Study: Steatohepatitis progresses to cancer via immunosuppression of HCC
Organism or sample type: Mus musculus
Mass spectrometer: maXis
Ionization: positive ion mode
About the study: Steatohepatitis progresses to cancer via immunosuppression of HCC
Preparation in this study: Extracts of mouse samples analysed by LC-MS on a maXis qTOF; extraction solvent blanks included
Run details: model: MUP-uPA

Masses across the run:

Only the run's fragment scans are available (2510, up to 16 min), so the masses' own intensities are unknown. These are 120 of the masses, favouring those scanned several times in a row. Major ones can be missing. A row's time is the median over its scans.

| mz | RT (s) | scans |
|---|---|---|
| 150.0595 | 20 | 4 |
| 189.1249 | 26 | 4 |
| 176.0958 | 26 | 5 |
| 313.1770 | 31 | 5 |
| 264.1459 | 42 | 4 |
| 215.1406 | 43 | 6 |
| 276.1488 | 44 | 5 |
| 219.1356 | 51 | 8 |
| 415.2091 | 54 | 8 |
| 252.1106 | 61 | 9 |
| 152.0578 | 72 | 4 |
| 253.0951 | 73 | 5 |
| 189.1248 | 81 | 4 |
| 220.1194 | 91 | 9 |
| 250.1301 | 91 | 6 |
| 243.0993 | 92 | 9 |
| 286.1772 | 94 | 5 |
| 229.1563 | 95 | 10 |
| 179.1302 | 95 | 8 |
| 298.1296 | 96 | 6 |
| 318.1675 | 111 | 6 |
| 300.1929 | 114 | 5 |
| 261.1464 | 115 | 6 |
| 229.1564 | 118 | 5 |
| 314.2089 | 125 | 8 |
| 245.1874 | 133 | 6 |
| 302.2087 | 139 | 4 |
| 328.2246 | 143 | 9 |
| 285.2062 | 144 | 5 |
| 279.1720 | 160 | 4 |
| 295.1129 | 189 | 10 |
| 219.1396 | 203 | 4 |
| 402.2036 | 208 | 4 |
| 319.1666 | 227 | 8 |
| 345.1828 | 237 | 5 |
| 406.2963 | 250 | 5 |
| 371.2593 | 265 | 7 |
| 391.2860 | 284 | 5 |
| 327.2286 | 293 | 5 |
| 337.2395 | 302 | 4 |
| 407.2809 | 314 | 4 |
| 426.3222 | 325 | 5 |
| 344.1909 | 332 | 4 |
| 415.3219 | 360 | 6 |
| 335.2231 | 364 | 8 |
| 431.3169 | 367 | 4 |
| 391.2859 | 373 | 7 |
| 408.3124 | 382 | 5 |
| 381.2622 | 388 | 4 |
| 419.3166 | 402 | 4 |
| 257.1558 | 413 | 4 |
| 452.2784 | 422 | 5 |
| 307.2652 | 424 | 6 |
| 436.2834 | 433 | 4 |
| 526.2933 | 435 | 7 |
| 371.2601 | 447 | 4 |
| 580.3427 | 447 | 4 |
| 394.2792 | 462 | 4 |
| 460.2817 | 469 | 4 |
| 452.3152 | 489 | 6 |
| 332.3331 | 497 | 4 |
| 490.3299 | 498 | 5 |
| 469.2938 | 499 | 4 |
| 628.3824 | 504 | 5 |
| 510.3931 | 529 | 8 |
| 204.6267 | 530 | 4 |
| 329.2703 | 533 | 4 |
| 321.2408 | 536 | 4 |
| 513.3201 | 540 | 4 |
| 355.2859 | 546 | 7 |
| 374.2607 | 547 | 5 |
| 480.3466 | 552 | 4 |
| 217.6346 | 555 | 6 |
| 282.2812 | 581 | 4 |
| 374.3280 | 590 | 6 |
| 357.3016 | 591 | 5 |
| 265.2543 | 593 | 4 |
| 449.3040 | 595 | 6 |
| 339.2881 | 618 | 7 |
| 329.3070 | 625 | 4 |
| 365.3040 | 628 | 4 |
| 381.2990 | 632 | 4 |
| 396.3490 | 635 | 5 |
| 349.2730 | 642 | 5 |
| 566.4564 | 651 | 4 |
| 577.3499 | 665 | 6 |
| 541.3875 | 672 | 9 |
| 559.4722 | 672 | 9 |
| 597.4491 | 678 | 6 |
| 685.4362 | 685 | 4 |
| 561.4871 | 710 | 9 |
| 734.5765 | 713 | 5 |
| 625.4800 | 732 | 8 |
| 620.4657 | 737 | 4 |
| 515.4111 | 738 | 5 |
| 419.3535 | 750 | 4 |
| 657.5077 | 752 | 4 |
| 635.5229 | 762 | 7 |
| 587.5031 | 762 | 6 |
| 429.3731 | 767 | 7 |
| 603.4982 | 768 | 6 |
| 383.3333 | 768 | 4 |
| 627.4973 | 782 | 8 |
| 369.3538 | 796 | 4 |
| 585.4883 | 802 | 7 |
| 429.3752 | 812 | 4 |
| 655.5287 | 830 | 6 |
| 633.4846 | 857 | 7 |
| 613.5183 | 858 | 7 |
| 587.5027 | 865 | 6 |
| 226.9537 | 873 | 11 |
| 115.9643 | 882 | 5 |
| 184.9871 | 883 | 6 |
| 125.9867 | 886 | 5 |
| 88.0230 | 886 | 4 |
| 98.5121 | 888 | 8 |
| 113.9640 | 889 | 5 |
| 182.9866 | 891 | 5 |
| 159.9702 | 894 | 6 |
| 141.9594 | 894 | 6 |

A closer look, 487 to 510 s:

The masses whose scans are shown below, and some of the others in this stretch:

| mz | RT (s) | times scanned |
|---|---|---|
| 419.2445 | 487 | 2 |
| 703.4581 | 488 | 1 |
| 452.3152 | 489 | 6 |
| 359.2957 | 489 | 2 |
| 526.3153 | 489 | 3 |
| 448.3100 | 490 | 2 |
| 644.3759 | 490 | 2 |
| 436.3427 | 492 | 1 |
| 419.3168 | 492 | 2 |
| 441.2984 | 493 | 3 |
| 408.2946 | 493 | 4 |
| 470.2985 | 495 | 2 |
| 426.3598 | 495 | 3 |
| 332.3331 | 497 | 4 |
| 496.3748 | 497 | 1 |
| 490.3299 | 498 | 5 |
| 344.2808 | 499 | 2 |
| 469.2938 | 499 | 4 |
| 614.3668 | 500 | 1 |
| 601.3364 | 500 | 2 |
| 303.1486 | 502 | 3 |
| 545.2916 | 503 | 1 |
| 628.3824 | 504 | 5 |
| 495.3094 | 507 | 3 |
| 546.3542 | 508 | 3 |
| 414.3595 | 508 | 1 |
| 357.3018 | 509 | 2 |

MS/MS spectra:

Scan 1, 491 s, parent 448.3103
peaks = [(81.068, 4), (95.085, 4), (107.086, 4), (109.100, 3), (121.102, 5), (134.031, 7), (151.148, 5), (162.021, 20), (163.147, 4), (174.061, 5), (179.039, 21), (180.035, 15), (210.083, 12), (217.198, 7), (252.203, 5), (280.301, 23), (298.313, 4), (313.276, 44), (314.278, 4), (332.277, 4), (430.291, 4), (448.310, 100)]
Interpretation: Ion C23H46NO5S+, likely [M+H]+ of C23H45NO5S; structure open. A better scan would help confirm this.

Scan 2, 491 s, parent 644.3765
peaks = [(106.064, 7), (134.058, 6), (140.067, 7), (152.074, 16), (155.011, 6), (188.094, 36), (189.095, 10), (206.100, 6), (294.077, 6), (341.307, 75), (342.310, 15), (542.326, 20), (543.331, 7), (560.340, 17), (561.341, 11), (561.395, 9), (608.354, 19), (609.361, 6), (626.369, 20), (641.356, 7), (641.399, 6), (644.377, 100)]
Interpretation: Precursor loses H2O to 626.369, 2 H2O to 608.354. Peaks explained: 542.326 C28H49NO7P+, 341.307 C21H41O3+, 188.094 C8H14NO4+. Ion C29H59NO12P+, likely [M+H]+ of C29H58NO12P; structure open. Class: Glycerophospholipids.
Structure candidates for C29H58NO12P [M+H]+, most likely first: CCCCCCCCCCCCCCCCCC(=O)OCC(O)COP(=O)(O)OCCNCC1(O)OCC(O)C(O)C1O, p=0.32 | CCCCCCCCCCCCCCCCCC(=O)OC(CO)COP(=O)(O)OCCNCC1(O)OCC(O)C(O)C1O, p=0.17 | other, p=0.51

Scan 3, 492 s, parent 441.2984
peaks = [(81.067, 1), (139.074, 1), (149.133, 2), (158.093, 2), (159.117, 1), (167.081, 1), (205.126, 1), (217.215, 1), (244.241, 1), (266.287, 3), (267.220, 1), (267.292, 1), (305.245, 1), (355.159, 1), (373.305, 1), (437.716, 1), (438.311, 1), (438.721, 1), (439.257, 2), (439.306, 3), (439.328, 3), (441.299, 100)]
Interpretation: Ion formula probably C26H42NaO4+. Another ion of the same compound would help confirm this.

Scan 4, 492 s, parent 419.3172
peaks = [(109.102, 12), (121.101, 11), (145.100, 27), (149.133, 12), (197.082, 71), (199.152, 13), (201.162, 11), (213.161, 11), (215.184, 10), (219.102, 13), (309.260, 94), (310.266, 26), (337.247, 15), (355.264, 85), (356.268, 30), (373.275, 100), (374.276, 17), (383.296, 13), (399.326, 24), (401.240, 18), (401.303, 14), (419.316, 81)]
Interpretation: Precursor loses 2 H2O to 383.296, C2H6O to 373.275. Ion formula C26H43O4+; adduct and structure open. A better scan would help confirm this.

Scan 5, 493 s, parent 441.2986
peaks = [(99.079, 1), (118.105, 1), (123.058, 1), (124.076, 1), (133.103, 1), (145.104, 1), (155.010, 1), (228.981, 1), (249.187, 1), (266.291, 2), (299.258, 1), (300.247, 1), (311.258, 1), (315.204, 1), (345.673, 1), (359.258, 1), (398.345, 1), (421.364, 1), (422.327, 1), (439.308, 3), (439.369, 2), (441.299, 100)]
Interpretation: Ion formula probably C26H42NaO4+. Another ion of the same compound would help confirm this.

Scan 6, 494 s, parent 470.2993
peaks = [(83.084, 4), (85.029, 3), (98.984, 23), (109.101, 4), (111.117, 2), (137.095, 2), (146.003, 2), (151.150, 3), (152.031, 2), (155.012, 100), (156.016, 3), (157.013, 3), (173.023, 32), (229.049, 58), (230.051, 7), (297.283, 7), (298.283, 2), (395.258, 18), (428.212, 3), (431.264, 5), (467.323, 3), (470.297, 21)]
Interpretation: Tentatively the lipid LPG O-16:1 (C22H45O8P, [M+H]+). The selected precursor is its M+1 isotope peak.

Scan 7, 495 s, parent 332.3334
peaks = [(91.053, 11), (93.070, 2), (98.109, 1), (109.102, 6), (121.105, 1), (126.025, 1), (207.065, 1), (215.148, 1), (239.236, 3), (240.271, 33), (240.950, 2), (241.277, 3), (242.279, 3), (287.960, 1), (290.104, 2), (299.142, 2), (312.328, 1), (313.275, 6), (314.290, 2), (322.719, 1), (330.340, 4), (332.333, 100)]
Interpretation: Fragments: 240.271 C16H34N+, 109.102 C8H13+, 93.070 C7H9+, 91.053 C7H7+. Tentatively Benzyl-dimethyl-tetradecylammonium, CCCCCCCCCCCCCC[N+](C)(C)Cc1ccccc1 or a related isomer (C23H42N, [M]+). Class: Benzene and substituted derivatives.

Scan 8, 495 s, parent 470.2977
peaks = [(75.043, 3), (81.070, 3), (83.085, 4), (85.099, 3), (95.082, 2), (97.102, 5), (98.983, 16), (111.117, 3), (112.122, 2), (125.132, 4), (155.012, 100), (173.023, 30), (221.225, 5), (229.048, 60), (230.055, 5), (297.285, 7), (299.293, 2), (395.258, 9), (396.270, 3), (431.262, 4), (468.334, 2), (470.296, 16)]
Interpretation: Probably LPG O-16:1, C22H45O8P, as [M+H]+. The selected precursor is its M+1 isotope peak.

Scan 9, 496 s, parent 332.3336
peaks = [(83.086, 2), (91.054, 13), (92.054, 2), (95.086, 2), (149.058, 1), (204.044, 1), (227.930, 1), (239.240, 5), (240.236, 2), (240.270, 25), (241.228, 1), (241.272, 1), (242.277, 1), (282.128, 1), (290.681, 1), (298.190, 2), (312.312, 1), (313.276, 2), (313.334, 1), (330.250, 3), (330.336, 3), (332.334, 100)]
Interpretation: Assigned product ions: 240.270 C16H34N+, 95.086 C7H11+, 91.054 C7H7+. Tentatively Benzyl-dimethyl-tetradecylammonium, CCCCCCCCCCCCCC[N+](C)(C)Cc1ccccc1 or a related isomer (C23H42N, [M]+). Class: Benzene and substituted derivatives.

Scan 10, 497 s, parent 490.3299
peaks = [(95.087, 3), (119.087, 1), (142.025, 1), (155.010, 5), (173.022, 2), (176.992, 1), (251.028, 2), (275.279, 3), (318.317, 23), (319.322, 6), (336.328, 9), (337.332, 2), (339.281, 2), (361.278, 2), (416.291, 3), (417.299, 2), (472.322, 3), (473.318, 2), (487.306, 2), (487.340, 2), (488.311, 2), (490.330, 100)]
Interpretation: Precursor loses H2O to 472.322. Assigned product ions: 336.328 C22H42NO+, 318.317 C22H40N+. Probably LPE O-20:3, C25H48NO6P, as [M+H]+.

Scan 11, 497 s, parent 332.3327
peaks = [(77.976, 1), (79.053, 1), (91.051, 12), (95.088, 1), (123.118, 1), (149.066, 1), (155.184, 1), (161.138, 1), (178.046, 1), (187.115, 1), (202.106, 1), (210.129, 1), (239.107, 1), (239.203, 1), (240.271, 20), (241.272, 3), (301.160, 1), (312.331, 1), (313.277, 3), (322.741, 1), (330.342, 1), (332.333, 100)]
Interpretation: Tentatively Benzyl-dimethyl-tetradecylammonium, CCCCCCCCCCCCCC[N+](C)(C)Cc1ccccc1 or a related isomer (C23H42N, [M]+). Class: Benzene and substituted derivatives. A better scan would help confirm this.

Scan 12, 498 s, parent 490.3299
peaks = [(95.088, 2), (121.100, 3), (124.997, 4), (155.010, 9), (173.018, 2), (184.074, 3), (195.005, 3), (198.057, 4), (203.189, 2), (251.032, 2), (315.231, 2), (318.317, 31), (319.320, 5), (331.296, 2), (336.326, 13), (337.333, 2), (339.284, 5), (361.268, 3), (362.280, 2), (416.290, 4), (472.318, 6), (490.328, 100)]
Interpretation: Precursor loses H2O to 472.318. Assigned ions: 336.326 C22H42NO+, 318.317 C22H40N+. Tentatively the lipid LPE O-20:3 (C25H48NO6P, [M+H]+).

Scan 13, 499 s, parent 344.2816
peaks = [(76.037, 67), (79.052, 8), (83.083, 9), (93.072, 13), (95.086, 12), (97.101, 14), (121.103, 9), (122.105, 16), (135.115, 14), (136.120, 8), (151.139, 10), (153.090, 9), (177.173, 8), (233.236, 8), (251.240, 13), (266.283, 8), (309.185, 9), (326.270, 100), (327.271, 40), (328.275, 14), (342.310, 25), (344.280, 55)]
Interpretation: Precursor loses H2O to 326.270. Assigned ions: 326.270 C19H36NO3+, 97.101 C7H13+. Ion formula C19H38NO4+; adduct and structure open.

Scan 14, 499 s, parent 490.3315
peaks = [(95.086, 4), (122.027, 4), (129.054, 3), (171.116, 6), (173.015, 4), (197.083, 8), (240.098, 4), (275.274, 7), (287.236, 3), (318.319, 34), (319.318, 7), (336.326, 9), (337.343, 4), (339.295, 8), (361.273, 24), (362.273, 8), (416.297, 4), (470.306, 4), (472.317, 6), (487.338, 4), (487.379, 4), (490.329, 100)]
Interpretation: Ion C25H49NO6P+, likely [M+H]+ of C25H48NO6P; structure open. Class: Glycerophospholipids. A better scan would help confirm this.

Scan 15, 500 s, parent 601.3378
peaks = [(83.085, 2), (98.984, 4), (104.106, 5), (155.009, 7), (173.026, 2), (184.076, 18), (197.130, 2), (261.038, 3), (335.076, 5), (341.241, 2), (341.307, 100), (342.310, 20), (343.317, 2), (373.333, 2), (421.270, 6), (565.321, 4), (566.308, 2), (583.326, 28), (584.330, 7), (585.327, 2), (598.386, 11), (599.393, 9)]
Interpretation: Precursor loses H2O to 583.326. Peaks explained: 583.326 C27H52O11P+, 421.270 C21H42O6P+, 341.307 C21H41O3+, 335.076 C9H20O11P+, 98.984 H4O4P+. Probably LPI 18:0, C27H53O12P, as [M+H]+.

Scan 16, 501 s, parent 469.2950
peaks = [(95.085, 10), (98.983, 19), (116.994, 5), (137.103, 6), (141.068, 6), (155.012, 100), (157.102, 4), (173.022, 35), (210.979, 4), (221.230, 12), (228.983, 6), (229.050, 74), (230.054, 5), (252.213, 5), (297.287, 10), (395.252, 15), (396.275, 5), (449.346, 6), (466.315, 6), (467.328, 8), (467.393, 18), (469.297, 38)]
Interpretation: Fragments: 173.022 C3H10O6P+, 157.102 C12H13+, 141.068 C4H14O3P+, 98.983 H4O4P+, 95.085 C7H11+. Probably LPG O-16:1, C22H45O8P, as [M+H]+.

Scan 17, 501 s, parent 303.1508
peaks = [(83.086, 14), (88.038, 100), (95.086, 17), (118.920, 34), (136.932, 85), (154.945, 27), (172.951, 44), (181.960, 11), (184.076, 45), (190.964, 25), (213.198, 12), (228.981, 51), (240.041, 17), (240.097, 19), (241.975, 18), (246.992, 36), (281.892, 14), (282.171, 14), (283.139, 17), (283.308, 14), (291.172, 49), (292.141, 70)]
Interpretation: Fragments with one fitting formula: 88.038 C3H6NO2+, 83.086 C6H11+. Formula: undetermined. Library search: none.

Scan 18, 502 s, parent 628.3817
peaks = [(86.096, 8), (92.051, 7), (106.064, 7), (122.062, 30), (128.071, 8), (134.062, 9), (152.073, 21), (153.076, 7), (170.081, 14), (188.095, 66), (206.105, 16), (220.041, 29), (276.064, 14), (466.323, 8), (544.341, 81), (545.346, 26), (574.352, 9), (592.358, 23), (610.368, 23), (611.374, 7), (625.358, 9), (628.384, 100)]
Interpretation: Precursor loses H2O to 610.368, 2 H2O to 592.358, 3 H2O to 574.352. Fragments with one fitting formula: 86.096 C5H12N+. Tentative formulas, best first: C31H54N3O10+, score 0.29. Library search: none.

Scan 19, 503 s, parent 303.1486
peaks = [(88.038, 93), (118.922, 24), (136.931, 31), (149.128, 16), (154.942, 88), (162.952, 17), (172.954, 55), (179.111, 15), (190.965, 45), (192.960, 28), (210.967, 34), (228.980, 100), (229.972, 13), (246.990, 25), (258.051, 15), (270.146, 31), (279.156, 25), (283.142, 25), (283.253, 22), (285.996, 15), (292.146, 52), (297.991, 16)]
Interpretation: Precursor loses HF to 283.142. Fragments with one fitting formula: 149.128 C6H17N2O2+, 88.038 C3H6NO2+. Formula: undetermined. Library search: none.

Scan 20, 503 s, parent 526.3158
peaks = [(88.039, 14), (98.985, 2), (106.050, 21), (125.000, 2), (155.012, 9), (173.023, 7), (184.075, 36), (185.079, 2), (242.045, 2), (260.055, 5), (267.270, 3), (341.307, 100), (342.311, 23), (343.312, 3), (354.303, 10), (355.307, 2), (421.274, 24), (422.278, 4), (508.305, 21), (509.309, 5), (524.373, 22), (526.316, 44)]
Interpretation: Precursor loses H2O to 508.305. Assigned product ions: 421.274 C21H42O6P+, 341.307 C21H41O3+. Probably LPS 18:0, C24H48NO9P, as [M+H]+.

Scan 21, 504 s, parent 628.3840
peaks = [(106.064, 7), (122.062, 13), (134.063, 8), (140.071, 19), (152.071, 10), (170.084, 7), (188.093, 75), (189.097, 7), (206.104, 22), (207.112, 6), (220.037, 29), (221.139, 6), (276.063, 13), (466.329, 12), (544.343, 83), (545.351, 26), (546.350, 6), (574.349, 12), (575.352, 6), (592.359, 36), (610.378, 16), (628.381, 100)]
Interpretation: Precursor loses H2O to 610.378, 3 H2O to 574.349, C6H10O5 to 466.329. Formula: undetermined. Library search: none.

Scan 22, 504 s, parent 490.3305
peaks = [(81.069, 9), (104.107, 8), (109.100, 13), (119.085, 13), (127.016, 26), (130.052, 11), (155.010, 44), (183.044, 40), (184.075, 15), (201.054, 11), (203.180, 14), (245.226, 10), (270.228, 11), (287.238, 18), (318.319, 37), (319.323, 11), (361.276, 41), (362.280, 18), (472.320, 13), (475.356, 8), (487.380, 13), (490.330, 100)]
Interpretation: Precursor loses H2O to 472.320. Tentatively the lipid LPE O-20:3 (C25H48NO6P, [M+H]+). A better scan would help confirm this.

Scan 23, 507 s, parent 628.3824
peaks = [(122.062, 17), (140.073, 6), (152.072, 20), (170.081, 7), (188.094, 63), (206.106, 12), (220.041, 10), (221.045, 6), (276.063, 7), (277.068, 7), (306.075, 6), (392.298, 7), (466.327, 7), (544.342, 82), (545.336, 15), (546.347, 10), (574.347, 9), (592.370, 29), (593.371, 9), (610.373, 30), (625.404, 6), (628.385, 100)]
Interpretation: Precursor loses H2O to 610.373. Ion formula probably C29H59NO11P+. Another ion of the same compound would help confirm this.

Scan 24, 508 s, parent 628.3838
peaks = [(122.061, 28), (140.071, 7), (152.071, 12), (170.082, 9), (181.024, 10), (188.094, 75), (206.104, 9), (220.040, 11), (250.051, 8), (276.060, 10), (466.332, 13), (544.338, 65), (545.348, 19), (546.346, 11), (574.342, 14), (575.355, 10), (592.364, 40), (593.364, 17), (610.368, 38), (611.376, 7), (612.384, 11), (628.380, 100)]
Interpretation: Precursor loses 2 H2O to 592.364, C6H10O5 to 466.332. Formula: undetermined. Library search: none.

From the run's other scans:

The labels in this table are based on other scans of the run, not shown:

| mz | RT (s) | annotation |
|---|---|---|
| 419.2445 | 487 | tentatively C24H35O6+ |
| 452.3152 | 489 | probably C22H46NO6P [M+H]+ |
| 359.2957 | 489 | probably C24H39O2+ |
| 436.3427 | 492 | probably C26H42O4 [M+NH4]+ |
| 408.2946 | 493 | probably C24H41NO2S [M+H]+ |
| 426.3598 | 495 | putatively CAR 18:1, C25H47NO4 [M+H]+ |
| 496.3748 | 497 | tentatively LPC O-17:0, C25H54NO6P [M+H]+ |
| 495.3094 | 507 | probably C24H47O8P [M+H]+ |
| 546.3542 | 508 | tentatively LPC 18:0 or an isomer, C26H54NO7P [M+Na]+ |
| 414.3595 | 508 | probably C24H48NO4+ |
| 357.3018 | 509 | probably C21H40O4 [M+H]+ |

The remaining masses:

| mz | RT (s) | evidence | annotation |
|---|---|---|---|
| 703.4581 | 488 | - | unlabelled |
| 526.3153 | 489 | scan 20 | likely LPS 18:0, C24H48NO9P [M+H]+ |
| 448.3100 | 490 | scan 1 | probably C23H45NO5S [M+H]+ |
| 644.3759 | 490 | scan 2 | probably C29H58NO12P [M+H]+ |
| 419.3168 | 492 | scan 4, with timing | probably [M+H]+ of the molecule that gives 436.3427 (C26H42O4) |
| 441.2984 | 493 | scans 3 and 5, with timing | probably [M+Na]+ of the molecule that gives 436.3427 (C26H42O4) |
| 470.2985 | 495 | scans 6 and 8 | perhaps an isotope peak of C22H46O8P+ |
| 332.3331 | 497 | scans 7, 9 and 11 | tentatively Benzyl-dimethyl-tetradecylammonium or an isomer, C23H42N [M]+, usually a lab contaminant |
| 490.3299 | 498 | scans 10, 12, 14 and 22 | likely LPE O-20:3, C25H48NO6P [M+H]+ |
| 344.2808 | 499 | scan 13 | probably C19H38NO4+ |
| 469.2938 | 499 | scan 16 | likely LPG O-16:1, C22H45O8P [M+H]+ |
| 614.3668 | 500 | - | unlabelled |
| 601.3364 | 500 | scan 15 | likely LPI 18:0, C27H53O12P [M+H]+ |
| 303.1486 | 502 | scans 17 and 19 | unlabelled |
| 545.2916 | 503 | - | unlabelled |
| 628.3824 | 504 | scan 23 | tentatively C29H59NO11P+ |

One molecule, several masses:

- At 492 s, 3 masses probably come from one molecule, C26H42O4: 436.3427 [M+NH4]+, 419.3168 [M+H]+ and 441.2984 [M+Na]+.